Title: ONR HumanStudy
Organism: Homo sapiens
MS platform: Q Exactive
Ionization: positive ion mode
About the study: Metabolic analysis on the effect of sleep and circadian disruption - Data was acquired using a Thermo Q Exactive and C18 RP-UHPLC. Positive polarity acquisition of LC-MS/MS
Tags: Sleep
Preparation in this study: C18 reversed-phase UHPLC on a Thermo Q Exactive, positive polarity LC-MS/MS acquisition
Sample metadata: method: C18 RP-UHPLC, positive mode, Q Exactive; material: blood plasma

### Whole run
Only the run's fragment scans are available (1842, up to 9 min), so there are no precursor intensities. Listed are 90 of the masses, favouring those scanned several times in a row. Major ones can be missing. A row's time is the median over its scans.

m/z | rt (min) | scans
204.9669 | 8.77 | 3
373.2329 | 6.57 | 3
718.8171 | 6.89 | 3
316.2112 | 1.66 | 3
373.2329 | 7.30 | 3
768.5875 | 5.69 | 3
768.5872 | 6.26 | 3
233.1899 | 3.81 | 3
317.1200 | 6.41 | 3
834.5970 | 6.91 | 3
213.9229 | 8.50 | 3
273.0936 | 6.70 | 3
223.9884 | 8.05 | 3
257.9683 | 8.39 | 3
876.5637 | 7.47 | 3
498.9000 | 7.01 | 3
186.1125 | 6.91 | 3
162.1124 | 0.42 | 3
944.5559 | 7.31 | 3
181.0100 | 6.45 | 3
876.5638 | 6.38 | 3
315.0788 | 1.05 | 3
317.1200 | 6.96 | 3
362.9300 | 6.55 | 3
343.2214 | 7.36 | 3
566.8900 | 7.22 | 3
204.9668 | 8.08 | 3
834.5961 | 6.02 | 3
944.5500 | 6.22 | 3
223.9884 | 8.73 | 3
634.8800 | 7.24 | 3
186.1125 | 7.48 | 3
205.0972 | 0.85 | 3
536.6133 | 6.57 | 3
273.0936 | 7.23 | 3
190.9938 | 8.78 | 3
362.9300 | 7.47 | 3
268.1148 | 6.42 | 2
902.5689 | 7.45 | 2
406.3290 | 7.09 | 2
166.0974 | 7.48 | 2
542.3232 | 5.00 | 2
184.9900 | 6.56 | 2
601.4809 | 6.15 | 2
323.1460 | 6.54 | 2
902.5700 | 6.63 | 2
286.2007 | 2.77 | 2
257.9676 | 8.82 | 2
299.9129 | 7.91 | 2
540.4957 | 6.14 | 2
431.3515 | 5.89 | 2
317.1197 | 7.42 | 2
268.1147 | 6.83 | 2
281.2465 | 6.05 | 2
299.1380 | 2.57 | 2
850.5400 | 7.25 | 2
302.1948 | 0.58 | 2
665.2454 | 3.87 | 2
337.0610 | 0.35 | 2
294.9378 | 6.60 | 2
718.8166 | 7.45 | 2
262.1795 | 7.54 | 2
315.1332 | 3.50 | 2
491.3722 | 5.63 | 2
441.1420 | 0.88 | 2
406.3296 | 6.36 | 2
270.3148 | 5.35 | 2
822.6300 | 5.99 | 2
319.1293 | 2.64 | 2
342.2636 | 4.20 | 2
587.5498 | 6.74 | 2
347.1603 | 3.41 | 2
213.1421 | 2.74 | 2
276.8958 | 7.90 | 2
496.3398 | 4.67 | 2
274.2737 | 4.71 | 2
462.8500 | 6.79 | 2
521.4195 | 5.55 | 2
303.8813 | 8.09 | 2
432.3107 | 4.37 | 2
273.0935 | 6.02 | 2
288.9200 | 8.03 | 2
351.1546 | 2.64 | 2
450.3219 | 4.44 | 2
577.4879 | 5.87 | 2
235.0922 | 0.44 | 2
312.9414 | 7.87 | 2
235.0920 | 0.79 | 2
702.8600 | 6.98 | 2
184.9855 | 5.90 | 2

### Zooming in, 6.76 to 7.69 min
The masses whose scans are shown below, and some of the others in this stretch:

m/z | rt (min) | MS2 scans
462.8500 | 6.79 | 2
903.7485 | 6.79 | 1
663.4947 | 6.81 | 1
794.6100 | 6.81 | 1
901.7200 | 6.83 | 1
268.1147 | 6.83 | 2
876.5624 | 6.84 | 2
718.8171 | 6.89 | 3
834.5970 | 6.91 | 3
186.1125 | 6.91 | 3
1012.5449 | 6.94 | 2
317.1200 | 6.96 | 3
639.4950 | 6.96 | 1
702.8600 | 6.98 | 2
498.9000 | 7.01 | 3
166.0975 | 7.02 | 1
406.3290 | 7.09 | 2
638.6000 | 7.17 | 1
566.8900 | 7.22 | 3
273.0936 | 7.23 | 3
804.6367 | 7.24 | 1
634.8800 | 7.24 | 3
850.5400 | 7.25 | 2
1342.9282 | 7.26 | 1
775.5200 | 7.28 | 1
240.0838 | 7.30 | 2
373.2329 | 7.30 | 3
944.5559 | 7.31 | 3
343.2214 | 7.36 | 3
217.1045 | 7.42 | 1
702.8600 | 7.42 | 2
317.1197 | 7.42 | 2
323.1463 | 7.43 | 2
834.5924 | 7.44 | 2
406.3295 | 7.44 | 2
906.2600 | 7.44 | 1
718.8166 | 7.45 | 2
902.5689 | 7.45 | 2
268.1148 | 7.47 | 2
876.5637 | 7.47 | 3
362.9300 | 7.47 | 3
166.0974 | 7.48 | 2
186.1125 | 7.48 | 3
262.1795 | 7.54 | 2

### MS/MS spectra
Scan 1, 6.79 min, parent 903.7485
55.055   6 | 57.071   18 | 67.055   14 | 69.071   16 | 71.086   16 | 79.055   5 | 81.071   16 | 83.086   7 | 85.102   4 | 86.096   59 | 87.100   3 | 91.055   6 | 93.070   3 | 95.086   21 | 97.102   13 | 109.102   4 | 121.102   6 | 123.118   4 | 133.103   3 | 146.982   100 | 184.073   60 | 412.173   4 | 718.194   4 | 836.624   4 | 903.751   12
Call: Low-mass fragments fit 97.102 C7H13+, 95.086 C7H11+, 91.055 C7H7+, 86.096 C5H12N+, 83.086 C6H11+, 81.071 C6H9+, 79.055 C6H7+, 71.086 C5H11+, 69.071 C5H9+, 67.055 C5H7+, 57.071 C4H9+, 55.055 C4H7+.

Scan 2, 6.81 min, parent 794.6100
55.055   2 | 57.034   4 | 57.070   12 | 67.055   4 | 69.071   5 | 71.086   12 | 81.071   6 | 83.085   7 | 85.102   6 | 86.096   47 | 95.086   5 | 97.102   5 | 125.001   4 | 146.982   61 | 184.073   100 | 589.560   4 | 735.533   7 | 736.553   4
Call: Ion C46H85NO7P+, likely [M+H]+ of C46H84NO7P; structure open. A better scan would help confirm this. (p = 0.79).
Assigned peaks:
- 57.034 C3H5O+
- 57.070 C4H9+
- 67.055 C5H7+
- 69.071 C5H9+
- 71.086 C5H11+
- 81.071 C6H9+
- 83.085 C6H11+
- 85.102 C6H13+
- 86.096 C5H12N+
- 95.086 C7H11+
- 97.102 C7H13+
- 184.073 C5H15NO4P+
- 735.533 C43H76O7P+ (loss of C3H9N)

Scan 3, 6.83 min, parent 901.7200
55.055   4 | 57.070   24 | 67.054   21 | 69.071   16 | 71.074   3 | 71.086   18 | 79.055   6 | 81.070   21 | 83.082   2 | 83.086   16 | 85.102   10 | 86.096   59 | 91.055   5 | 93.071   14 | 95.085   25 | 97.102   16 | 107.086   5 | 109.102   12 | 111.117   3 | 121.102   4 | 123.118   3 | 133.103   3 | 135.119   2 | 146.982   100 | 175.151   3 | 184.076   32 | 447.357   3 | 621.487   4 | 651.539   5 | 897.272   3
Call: Low-mass fragments fit 97.102 C7H13+, 95.085 C7H11+, 93.071 C7H9+, 86.096 C5H12N+, 85.102 C6H13+, 83.086 C6H11+, 81.070 C6H9+, 79.055 C6H7+, 71.086 C5H11+, 69.071 C5H9+, 67.054 C5H7+, 57.070 C4H9+.

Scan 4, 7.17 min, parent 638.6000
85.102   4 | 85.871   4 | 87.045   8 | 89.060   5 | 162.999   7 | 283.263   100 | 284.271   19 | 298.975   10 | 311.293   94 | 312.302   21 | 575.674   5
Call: Tentative formulas, best first: C40H81NO2P+ 0.11. Low-mass fragments fit 89.060 C4H9O2+, 87.045 C4H7O2+.

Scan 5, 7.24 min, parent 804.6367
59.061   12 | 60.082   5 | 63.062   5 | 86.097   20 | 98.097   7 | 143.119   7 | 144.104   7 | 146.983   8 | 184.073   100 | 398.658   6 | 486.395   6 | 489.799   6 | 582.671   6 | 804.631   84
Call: Low-mass fragments fit 98.097 C6H12N+, 86.097 C5H12N+, 59.061 C2H7N2+.

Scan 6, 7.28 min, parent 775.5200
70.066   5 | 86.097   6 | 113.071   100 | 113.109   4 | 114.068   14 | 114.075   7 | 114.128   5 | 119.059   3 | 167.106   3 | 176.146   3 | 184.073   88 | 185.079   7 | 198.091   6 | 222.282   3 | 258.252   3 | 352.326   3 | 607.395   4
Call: Low-mass fragments fit 113.071 C5H9N2O+, 86.097 C5H12N+, 70.066 C4H8N+.

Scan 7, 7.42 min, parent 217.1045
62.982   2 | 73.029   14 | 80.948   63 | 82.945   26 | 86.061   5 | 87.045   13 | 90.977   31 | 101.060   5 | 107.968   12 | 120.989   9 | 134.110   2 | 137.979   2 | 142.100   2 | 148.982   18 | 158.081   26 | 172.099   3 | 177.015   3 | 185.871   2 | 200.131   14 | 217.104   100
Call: Likely inorganic or metal-containing ion. A better scan would help confirm this. (p = 0.78)

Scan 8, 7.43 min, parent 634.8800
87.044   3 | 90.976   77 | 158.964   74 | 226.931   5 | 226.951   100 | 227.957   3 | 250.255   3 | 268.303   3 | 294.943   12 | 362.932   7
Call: Likely salt cluster ion. (p = 0.80)

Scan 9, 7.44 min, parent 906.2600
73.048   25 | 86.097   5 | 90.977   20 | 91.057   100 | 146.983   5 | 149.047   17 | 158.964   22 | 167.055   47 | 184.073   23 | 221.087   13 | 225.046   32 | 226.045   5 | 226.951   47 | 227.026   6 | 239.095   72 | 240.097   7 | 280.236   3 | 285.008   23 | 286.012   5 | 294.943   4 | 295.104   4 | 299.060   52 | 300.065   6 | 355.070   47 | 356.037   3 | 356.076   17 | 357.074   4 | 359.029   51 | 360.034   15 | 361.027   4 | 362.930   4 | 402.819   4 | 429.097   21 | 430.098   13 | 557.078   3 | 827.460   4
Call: Likely siloxane background ion. (p = 0.95)

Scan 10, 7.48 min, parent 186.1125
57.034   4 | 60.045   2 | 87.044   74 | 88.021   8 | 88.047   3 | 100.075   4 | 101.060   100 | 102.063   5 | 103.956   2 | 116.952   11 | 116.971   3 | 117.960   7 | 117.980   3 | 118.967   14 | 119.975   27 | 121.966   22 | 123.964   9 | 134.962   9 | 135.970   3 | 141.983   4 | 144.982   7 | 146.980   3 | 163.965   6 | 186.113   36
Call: Best ion formula, uncertain: C9H16NO3+. (p = 0.63).
Assigned peaks:
- 57.034 C3H5O+
- 87.044 C4H7O2+ (loss of C5H9NO)
- 101.060 C5H9O2+ (loss of C4H7NO)
- 186.113 precursor

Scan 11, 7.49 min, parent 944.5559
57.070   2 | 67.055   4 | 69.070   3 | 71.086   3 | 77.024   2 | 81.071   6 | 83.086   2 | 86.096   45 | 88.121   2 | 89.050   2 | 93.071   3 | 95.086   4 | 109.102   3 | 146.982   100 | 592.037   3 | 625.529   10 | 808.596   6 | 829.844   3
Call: Low-mass fragments fit 86.096 C5H12N+, 81.071 C6H9+. Possible markers: 86.096 (leucine or isoleucine immonium).

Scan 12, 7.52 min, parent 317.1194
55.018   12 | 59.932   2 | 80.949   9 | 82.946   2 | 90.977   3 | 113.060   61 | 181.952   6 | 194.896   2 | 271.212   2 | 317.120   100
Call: Best ion formula, uncertain: C12H22NaO8+. Another ion of the same compound would help confirm this. (p = 0.60).
Assigned peaks:
- 55.018 C3H3O+
- 113.060 C6H9O2+
- 317.120 precursor

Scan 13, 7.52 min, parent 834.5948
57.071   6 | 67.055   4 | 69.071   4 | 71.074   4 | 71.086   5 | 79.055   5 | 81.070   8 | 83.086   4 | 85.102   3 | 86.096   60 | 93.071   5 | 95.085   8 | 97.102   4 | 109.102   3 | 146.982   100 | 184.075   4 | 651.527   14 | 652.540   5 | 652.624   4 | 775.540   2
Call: Ion C46H86NNaO8P+, likely [M+Na]+ of C46H86NO8P; structure open. (p = 0.81).
Assigned peaks:
- 57.071 C4H9+
- 71.086 C5H11+
- 79.055 C6H7+
- 81.070 C6H9+
- 86.096 C5H12N+
- 93.071 C7H9+
- 95.085 C7H11+
- 146.982 C2H5NaO4P+

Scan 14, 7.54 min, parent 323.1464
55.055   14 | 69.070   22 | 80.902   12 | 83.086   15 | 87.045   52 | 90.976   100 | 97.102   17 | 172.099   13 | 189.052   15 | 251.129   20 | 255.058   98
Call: Low-mass fragments fit 97.102 C7H13+, 87.045 C4H7O2+, 83.086 C6H11+, 69.070 C5H9+, 55.055 C4H7+.

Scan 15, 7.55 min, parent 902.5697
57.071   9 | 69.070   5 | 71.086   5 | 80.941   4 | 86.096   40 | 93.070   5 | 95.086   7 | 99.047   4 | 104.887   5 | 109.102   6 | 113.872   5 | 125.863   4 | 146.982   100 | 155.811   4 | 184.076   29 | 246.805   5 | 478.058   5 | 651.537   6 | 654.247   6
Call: Best ion formula, uncertain: C45H86NNaO13P+. Another ion of the same compound would help confirm this. (p = 0.72).
Assigned peaks:
- 57.071 C4H9+
- 69.070 C5H9+
- 71.086 C5H11+
- 86.096 C5H12N+
- 93.070 C7H9+
- 95.086 C7H11+
- 146.982 C2H5NaO4P+
- 184.076 C12H10NO+

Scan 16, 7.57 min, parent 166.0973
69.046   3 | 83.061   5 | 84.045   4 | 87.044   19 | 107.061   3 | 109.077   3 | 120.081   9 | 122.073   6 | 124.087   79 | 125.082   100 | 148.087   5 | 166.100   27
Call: Ion C8H12N3O+, likely [M+H]+ of C8H11N3O; structure open.

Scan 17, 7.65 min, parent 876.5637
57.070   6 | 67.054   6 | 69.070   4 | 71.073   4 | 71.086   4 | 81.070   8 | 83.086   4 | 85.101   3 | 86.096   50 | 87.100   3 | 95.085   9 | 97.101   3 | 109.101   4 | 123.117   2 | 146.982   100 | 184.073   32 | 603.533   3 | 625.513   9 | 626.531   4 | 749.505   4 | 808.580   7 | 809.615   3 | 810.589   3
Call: Low-mass fragments fit 95.085 C7H11+, 86.096 C5H12N+, 81.070 C6H9+, 67.054 C5H7+, 57.070 C4H9+.

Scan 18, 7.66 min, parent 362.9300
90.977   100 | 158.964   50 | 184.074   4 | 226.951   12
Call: Likely salt cluster ion. (p = 0.97)

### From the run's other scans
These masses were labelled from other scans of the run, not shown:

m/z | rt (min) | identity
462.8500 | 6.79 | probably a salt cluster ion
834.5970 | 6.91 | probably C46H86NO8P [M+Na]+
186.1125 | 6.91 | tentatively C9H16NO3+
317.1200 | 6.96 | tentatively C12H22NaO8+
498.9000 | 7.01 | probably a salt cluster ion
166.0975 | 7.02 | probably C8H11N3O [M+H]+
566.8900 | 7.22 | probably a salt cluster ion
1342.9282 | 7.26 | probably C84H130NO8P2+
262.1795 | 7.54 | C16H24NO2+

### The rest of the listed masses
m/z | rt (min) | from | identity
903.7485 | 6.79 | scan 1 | unknown
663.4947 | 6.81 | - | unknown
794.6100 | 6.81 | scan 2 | probably C46H84NO7P [M+H]+
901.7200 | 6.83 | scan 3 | unknown
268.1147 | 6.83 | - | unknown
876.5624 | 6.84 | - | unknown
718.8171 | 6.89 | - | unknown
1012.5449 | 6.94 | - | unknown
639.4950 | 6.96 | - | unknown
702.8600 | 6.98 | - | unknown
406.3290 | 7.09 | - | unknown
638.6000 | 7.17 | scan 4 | unknown
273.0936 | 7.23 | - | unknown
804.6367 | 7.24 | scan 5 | unknown
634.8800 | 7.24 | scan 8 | probably a salt cluster ion
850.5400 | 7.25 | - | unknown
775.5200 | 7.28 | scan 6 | unknown
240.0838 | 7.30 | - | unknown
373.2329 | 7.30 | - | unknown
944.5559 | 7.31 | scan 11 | unknown
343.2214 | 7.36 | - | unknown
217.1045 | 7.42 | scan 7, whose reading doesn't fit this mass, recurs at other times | unknown (perhaps background, or a peak's tail)
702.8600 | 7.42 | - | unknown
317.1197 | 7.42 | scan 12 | tentatively C12H22NaO8+
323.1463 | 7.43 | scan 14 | unknown
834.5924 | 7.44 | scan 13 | probably C46H86NO8P [M+Na]+
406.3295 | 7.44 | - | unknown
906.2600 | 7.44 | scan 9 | probably a siloxane background ion
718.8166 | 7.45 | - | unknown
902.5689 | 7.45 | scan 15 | tentatively C45H86NNaO13P+
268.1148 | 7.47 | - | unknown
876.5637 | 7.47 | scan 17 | unknown
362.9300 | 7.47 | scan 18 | probably a salt cluster ion
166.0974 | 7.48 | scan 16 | probably C8H11N3O [M+H]+
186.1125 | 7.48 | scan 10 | tentatively C9H16NO3+